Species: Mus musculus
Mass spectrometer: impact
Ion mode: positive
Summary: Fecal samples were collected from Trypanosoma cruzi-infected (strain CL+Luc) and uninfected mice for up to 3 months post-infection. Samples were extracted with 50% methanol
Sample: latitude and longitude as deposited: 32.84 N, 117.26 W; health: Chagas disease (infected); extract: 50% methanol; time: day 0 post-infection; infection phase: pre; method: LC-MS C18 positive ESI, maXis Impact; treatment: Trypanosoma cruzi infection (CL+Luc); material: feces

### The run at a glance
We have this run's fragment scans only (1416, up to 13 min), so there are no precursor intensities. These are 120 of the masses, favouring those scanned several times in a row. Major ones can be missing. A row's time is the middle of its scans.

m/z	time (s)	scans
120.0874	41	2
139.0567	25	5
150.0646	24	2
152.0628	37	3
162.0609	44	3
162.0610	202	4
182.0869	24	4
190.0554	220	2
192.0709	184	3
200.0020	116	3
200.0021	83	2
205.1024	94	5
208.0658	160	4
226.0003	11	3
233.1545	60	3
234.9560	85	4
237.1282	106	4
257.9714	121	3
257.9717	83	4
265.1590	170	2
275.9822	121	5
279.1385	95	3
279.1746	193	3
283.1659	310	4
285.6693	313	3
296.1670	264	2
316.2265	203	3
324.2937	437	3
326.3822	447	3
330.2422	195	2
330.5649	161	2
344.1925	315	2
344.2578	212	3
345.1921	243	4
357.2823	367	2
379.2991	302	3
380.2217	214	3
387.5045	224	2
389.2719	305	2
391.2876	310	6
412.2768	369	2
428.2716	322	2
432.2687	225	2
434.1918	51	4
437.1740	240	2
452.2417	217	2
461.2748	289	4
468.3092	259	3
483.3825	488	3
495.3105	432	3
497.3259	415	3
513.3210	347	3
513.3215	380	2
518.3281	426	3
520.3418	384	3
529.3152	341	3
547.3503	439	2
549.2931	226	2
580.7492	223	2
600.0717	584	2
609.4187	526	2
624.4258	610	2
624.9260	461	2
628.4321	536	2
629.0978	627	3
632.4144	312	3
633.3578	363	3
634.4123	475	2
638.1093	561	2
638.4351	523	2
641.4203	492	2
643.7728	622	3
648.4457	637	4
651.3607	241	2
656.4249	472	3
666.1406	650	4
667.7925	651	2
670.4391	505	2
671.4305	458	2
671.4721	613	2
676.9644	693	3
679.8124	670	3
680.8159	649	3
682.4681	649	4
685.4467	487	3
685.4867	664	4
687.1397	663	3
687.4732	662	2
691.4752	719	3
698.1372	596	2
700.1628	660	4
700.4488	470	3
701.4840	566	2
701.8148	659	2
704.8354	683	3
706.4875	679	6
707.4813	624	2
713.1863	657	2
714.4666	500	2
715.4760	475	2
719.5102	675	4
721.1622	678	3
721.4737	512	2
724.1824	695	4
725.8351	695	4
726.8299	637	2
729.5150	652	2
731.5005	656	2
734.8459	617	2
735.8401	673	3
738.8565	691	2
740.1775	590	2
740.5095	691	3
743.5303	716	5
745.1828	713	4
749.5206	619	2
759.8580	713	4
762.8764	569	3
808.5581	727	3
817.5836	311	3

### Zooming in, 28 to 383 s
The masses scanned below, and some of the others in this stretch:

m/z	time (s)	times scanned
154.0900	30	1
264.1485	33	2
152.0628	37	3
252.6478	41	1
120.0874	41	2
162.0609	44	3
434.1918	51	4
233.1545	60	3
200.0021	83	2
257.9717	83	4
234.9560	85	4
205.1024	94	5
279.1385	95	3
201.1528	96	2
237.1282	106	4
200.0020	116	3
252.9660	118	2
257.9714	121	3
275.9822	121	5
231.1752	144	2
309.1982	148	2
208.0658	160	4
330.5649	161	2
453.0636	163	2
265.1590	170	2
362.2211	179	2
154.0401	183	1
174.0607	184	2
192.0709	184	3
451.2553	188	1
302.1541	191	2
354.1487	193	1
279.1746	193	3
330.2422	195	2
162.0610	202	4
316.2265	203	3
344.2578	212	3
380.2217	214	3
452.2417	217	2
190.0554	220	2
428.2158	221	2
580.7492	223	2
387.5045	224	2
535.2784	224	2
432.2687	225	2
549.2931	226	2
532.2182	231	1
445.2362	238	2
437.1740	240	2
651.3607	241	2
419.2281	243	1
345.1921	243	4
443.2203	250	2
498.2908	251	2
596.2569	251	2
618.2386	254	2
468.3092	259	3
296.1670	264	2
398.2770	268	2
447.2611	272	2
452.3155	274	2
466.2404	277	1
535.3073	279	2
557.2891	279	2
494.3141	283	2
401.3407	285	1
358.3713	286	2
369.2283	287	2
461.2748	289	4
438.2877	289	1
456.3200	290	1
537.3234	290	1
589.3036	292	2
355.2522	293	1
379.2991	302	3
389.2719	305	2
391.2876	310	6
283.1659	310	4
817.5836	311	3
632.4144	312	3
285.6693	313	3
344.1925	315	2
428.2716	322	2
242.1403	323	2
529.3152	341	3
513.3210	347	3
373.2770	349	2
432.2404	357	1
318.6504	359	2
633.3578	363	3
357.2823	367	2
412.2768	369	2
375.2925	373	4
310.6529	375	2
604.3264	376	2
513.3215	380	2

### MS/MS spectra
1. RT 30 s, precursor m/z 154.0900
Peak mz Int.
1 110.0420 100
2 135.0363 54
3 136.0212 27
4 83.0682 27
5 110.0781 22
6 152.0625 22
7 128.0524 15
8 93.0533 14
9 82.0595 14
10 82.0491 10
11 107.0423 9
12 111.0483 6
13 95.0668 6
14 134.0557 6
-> Likely calcium adduct ion: CaC7H16N+. (p = 0.71)

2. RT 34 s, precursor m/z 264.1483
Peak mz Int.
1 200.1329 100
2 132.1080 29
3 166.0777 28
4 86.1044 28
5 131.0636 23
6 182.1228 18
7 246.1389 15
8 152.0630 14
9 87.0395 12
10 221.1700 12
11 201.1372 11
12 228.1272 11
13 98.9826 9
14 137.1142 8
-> Neutral losses: H2O to 246.1389, 2 H2O to 228.1272, CH2O2 + H2O to 200.1329.

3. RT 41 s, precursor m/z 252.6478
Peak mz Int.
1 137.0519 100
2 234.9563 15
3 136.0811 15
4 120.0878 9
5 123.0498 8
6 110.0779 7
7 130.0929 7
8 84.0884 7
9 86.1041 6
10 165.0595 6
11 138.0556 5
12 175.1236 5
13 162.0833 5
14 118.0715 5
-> Likely inorganic or metal-containing ion. This scan alone may not settle the call. (p = 0.58)

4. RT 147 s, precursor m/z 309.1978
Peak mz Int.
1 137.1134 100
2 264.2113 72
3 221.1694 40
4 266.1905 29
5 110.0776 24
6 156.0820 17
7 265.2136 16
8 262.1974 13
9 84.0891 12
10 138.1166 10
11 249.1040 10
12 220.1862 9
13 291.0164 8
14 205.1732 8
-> Neutral losses: HNCO to 266.1905. Small ions: 156.0820 C11H10N+.

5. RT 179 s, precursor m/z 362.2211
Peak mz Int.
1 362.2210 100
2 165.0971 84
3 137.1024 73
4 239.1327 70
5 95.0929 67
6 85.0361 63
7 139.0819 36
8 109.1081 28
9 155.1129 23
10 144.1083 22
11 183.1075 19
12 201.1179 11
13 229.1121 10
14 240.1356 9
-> Tentative composition C17H32NO7+.

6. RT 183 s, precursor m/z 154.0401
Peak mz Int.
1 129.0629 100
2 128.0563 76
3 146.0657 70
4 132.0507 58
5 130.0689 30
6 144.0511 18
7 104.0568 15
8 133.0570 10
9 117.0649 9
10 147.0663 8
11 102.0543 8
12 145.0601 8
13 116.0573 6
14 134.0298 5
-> Unassigned.

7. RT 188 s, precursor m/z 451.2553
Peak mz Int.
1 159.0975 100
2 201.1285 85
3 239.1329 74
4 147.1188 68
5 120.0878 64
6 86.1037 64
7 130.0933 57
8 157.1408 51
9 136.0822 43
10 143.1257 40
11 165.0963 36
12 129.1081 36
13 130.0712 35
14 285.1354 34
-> Small ions: 147.1188 C11H15+.

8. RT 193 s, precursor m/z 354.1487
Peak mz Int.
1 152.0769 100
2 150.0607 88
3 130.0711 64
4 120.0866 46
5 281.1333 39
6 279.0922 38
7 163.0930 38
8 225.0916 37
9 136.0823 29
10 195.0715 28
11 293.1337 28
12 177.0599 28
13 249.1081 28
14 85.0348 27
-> Tentative composition C19H20N3O4+. Some main peaks are unassigned, so the spectrum may be mixed.

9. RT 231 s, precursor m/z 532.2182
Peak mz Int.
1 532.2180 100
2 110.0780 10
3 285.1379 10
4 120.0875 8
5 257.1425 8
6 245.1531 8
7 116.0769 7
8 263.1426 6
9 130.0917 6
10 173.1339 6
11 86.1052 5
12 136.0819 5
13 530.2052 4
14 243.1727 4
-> Small ions: 173.1339 C13H17+.

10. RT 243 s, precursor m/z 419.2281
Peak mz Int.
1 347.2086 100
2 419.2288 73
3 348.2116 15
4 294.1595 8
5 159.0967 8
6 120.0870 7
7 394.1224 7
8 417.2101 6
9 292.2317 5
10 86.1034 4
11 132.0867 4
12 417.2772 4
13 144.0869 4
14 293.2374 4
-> Likely formula C18H36O9 ([M+Na]+, ion C18H36NaO9+). This scan alone may not settle the call. (p = 0.80).
Chance of each structure for C18H36O9 [M+Na]+: CCCOCCOCCOCCOCCOCCOCCOCCC(=O)O: 5%; O=C(O)CCOCCCOCCCOCCCOCCCOCC(O)CO (in silico): 3%; CC(C)OCCOCCOCCOCCOCCOCCOCCC(=O)O: 3%; none of these: 89%

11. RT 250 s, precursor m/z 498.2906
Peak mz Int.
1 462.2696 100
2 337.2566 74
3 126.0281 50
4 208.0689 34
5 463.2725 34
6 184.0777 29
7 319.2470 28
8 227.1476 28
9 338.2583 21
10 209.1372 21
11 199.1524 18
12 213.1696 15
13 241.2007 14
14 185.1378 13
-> [M+H-H2O]+ of C26H45NO7S; probably Taurocholic acid, CC(CCC(=O)NCCS(=O)(=O)O)C1CCC2C3C(O)CC4CC(O)CCC4(C)C3CC(O)C12C or a near isomer. (p = 0.73). Class: Steroids and steroid derivatives.
Chance of each structure for C26H45NO7S [M+H-H2O]+: Taurocholic acid, CC(CCC(=O)NCCS(=O)(=O)O)C1CCC2C3C(O)CC4CC(O)CCC4(C)C3CC(O)C12C: 46%; CC(CCC(=O)NCCS(=O)(=O)O)C1CCC2(O)C3C(O)CC4CC(O)CCC4(C)C3CCC12C: 10%; CC(CCC(=O)NCCS(=O)(=O)O)C1CCC2C3(O)CCC4CC(O)CCC4(C)C3CC(O)C12C: 4%; none of these: 40%
Fragment ions: 184.0777 C12H10NO+; 185.1378 C11H21S+; 199.1524 C12H23S+; 209.1372 C13H21S+; 213.1696 C13H25S+; 227.1476 C13H23OS+; 241.2007 C15H29S+; 462.2696 C26H40NO4S+ loss of 2 H2O

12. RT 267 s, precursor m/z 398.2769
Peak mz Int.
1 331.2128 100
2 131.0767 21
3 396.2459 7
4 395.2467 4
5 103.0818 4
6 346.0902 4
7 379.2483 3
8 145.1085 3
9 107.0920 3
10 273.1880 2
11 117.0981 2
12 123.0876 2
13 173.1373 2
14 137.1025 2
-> Likely formula C18H36O8 ([M+NH4]+, ion C18H40NO8+). Another ion of the same compound would help confirm this. (p = 0.78).
Fragment ions: 331.2128 C17H31O6+

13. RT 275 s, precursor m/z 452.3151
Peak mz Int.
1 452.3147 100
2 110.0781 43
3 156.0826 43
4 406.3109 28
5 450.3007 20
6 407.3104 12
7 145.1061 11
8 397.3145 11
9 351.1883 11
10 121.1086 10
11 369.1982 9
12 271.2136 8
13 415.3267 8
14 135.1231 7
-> Ion formula C24H42N3O5+; adduct and structure open. This scan alone may not settle the call.

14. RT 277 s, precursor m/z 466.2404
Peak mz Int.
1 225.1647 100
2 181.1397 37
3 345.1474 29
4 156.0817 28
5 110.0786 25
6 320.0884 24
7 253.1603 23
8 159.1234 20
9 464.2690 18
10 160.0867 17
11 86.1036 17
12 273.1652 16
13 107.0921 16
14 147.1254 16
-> Likely formula C23H35N3O5S ([M+H]+, ion C23H36N3O5S+). This scan alone may not settle the call. (p = 0.80).
Fragment ions: 156.0817 C11H10N+; 160.0867 C9H10N3+; 225.1647 C17H21+

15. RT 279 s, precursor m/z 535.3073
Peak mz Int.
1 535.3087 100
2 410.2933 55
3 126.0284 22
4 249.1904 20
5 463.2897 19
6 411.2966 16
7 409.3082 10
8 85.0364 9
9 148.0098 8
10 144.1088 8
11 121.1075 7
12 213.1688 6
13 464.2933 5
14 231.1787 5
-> Tentative composition C25H47N2O8S+. (p = 0.64).
Chance of each structure for C25H46N2O8S [M+H]+: C[N+](C)(C)CC(CC(=O)[O-])OC(=O)CCCCCCCC=CCCCCCC(=O)NCCS(=O)(=O)O (in silico): 22%; none of these: 78%
Fragment ions: 213.1688 C13H25S+; 231.1787 C13H27OS+; 249.1904 C13H29O2S+; 463.2897 C22H43N2O6S+ loss of C3H4O2; 535.3087 C25H47N2O8S+ (precursor)

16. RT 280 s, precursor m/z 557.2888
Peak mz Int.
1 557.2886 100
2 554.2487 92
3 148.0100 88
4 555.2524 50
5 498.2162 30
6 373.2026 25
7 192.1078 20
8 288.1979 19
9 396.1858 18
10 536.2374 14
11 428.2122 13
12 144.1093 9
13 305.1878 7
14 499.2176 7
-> Likely formula C25H46N2O8S ([M+Na]+, ion C25H46N2NaO8S+). Another ion of the same compound would help confirm this. (p = 0.73).
Fragment ions: 192.1078 C8H18NO2S+; 396.1858 C18H31NNaO5S+; 498.2162 C22H37NNaO8S+ loss of C3H9N; 557.2886 C25H46N2NaO8S+ (precursor)

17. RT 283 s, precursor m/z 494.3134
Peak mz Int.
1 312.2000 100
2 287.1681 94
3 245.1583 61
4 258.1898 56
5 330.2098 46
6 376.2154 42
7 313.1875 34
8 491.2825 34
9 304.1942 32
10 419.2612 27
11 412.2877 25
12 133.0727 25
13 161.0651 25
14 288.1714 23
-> Tentative composition C27H44NO7+. The call may need more than this one scan.

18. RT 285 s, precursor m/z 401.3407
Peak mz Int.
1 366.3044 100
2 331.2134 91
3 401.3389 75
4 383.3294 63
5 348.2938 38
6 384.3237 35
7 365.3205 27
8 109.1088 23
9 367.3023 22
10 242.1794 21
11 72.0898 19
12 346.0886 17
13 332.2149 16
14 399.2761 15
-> Likely formula C22H44N2O4 ([M+H]+, ion C22H45N2O4+).

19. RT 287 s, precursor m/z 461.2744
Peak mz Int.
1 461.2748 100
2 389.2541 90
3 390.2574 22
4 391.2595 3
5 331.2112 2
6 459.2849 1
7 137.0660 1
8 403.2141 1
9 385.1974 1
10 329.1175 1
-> Likely formula C21H42O9 ([M+Na]+, ion C21H42NaO9+). (p = 0.78).
Chance of each structure for C21H42O9 [M+Na]+: CC(O)COC(C)COC(C)COC(C)COC(C)COC(C)COCCC(=O)O: 24%; CC(O)COC(C)COC(C)COC(C)COC(C)COC(C)COC(C)C(=O)O (in silico): 11%; none of these: 65%

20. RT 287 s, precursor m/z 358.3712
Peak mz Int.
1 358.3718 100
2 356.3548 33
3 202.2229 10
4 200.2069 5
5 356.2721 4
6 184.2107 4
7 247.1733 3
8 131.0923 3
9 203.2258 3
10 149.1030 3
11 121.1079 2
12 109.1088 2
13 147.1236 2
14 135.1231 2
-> Ion formula C22H48NO2+; adduct and structure open. This scan alone may not settle the call.

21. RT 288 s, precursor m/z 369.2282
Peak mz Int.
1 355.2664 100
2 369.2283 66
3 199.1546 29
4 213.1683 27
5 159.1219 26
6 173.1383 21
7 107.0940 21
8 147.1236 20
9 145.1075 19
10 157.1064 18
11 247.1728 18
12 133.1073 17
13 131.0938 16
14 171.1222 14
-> Tentative composition C18H34NaO6+. Another ion of the same compound would help confirm this. Some main peaks are unassigned, so the spectrum may be mixed.

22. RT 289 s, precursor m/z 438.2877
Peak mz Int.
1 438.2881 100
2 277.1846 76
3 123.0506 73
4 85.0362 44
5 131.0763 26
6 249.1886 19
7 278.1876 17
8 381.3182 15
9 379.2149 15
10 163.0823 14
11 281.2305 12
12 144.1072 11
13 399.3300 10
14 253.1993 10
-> Tentative composition C24H40NO6+. This scan alone may not settle the call. Some main peaks are unassigned, so the spectrum may be mixed.

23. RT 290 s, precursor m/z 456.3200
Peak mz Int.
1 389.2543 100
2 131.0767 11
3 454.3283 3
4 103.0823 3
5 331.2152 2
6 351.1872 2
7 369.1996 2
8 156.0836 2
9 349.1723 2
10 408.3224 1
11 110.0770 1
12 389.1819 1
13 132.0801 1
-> Elutes with scan 19, and the two masses fit one molecule, C21H42O9, as [M+Na]+ there and [M+NH4]+ here. The ion is then C21H46NO9+.
Fragment ions: 389.2543 C20H37O7+

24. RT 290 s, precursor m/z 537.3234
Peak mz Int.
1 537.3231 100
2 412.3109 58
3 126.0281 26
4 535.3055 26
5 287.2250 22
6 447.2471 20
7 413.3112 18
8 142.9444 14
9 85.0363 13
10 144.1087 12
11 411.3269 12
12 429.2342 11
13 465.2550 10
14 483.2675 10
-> Likely formula C25H48N2O8S ([M+H]+, ion C25H49N2O8S+). (p = 0.87). Class: Fatty Acyls. This scan alone may not settle the call.
Chance of each structure for C25H48N2O8S [M+H]+: C[N+](C)(C)CC(CC(=O)[O-])OC(=O)CCCCCCCCCCCCCCC(=O)NCCS(=O)(=O)O (in silico): 18%; none of these: 82%
Fragment ions: 287.2250 C16H31O4+; 411.3269 C23H43N2O4+; 412.3109 C23H42NO5+; 429.2342 C22H37O6S+; 465.2550 C22H41O8S+ loss of C3H8N2; 537.3231 C25H49N2O8S+ (precursor)

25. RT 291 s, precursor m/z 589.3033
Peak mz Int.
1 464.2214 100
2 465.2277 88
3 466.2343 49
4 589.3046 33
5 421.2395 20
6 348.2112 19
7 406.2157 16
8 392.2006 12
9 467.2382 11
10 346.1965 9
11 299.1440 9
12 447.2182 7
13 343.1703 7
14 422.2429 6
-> Likely formula C33H40N4O6 ([M+H]+, ion C33H41N4O6+). (p = 0.87). Class: Tetrapyrroles and derivatives.
Chance of each structure for C33H40N4O6 [M+H]+: CC=C1C(=CC2=NC(=Cc3[nH]c(CC4NC(=O)C(CC)=C4C)c(C)c3CCC(=O)O)C(CCC(=O)O)=C2C)NC(=O)C1C (in silico): 13%; none of these: 87%
Fragment ions: 299.1440 C22H19O+; 348.2112 C22H26N3O+; 447.2182 C28H31O5+; 465.2277 C28H33O6+; 466.2343 C26H32N3O5+; 589.3046 C33H41N4O6+ (precursor)

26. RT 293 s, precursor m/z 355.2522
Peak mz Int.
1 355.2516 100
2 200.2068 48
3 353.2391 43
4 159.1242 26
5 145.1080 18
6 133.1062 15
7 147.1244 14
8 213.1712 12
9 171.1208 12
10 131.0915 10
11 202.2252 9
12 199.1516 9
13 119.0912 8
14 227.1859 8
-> Ion formula C20H35O5+; adduct and structure open. This scan alone may not settle the call.

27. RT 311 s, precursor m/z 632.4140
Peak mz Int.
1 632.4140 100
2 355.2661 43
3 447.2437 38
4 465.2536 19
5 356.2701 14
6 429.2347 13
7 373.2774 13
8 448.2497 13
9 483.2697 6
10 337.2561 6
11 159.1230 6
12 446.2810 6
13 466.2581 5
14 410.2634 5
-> Unknown.

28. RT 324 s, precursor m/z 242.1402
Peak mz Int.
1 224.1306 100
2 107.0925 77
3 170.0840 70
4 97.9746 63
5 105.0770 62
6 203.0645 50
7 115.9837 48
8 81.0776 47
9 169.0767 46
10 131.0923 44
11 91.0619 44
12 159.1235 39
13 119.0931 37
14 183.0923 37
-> Tentative composition C12H20NO4+. This scan alone may not settle the call. Some main peaks are unassigned, so the spectrum may be mixed.

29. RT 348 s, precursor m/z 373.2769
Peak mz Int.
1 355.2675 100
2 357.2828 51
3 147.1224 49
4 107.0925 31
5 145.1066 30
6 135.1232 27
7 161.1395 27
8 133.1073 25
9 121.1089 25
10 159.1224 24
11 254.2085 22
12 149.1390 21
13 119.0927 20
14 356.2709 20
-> Ion formula C24H37O3+; adduct and structure open. Some main peaks are unassigned, so the spectrum may be mixed.

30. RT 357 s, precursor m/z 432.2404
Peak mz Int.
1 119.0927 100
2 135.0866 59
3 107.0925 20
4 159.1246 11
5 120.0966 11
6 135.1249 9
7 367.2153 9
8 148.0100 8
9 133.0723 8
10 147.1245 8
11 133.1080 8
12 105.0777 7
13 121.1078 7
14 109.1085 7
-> Tentative composition C24H34NO6+. Another ion of the same compound would help confirm this.

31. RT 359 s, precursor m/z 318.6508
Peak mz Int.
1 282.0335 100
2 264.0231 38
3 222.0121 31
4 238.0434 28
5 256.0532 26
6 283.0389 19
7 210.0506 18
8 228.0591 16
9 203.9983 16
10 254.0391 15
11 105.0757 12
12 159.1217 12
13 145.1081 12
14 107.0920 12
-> Not annotated.

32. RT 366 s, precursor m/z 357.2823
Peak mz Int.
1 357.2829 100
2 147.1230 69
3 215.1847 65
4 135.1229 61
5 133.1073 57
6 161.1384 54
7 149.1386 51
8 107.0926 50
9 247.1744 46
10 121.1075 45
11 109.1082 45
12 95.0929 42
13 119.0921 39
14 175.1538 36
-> Tentative composition C24H37O2+. This scan alone may not settle the call. Some main peaks are unassigned, so the spectrum may be mixed.

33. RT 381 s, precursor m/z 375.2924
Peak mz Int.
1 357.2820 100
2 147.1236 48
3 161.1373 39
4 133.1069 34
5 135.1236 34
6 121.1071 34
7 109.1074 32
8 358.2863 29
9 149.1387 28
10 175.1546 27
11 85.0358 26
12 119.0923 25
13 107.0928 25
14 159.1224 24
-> Ion formula C24H39O3+; adduct and structure open. Some main peaks are unassigned, so the spectrum may be mixed.

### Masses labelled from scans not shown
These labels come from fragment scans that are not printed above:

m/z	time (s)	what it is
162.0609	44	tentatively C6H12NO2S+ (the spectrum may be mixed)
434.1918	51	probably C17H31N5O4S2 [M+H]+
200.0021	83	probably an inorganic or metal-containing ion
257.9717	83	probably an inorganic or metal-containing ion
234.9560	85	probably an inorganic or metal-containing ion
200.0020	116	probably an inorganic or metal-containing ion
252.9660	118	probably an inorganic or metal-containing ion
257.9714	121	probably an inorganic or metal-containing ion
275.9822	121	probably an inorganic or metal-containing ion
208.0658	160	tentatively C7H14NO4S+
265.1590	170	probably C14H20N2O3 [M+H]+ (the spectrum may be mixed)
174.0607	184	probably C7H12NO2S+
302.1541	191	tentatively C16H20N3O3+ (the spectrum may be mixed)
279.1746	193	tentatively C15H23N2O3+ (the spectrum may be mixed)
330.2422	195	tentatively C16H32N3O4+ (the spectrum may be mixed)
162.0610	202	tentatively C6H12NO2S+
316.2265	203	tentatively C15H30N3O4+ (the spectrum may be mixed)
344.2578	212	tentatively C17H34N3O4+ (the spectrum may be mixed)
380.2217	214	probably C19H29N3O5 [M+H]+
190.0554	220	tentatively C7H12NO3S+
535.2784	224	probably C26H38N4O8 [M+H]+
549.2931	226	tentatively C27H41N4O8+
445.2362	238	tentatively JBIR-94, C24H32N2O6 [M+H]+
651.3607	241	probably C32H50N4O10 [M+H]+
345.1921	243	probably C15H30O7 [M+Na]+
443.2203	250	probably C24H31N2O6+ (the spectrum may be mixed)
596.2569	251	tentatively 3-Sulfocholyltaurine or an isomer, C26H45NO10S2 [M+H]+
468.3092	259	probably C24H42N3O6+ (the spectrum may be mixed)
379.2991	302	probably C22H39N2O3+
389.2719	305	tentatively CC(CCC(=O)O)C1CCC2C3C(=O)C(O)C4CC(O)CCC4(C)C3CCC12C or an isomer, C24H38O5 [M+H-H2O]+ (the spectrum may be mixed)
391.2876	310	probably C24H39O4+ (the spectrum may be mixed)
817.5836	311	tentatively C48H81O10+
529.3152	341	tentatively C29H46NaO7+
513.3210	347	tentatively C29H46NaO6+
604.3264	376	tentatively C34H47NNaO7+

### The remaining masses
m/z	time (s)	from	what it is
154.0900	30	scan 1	probably a calcium adduct ion
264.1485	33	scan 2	unknown
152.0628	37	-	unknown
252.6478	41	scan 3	probably an inorganic or metal-containing ion
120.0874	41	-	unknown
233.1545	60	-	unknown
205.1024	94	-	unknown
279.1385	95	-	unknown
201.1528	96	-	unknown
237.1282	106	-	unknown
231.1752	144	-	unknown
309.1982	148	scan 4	unknown
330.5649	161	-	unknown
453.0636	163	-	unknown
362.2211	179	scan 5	tentatively C17H32NO7+
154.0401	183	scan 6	unknown
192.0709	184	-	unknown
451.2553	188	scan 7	unknown
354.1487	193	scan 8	tentatively C19H20N3O4+ (the spectrum may be mixed)
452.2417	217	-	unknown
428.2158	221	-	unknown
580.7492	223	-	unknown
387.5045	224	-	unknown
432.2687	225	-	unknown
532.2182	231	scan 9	unknown
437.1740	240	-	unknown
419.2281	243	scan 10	probably C18H36O9 [M+Na]+
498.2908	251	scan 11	likely Taurocholic acid or an isomer, C26H45NO7S [M+H-H2O]+
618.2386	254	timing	probably [M+Na]+ of the molecule that gives 596.2569 (tentatively 3-Sulfocholyltaurine or an isomer)
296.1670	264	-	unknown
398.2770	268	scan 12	probably C18H36O8 [M+NH4]+
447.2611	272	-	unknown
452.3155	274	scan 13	probably C24H42N3O5+
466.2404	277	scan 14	probably C23H35N3O5S [M+H]+
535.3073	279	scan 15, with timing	probably [M+H]+ of the molecule that gives 557.2891 (C25H46N2O8S)
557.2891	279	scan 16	probably C25H46N2O8S [M+Na]+
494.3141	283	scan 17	tentatively C27H44NO7+
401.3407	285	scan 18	probably C22H44N2O4 [M+H]+
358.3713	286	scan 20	probably C22H48NO2+
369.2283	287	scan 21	tentatively C18H34NaO6+ (the spectrum may be mixed)
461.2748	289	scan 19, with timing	probably [M+Na]+ of the molecule that gives 456.3200 (C21H42O9)
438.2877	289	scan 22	tentatively C24H40NO6+ (the spectrum may be mixed)
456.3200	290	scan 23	probably C21H42O9 [M+NH4]+
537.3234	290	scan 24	probably C25H48N2O8S [M+H]+
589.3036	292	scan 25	probably C33H40N4O6 [M+H]+
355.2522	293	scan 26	probably C20H35O5+
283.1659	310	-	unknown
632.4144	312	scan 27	unknown
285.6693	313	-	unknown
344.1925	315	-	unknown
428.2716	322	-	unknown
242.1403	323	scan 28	tentatively C12H20NO4+ (the spectrum may be mixed)
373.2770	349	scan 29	probably C24H37O3+ (the spectrum may be mixed)
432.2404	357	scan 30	tentatively C24H34NO6+
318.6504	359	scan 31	unknown
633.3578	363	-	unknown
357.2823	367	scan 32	tentatively C24H37O2+ (the spectrum may be mixed)
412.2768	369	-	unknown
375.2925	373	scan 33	probably C24H39O3+ (the spectrum may be mixed)
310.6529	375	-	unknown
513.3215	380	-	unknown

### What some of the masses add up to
- At 251 s, 2 masses probably come from one molecule, tentatively 3-Sulfocholyltaurine or an isomer (C26H45NO10S2): 596.2569 [M+H]+ and 618.2386 [M+Na]+.
- At 279 s, 2 masses probably come from one molecule, C25H46N2O8S: 557.2891 [M+Na]+ and 535.3073 [M+H]+.
- At 290 s, 2 masses probably come from one molecule, C21H42O9: 456.3200 [M+NH4]+ and 461.2748 [M+Na]+.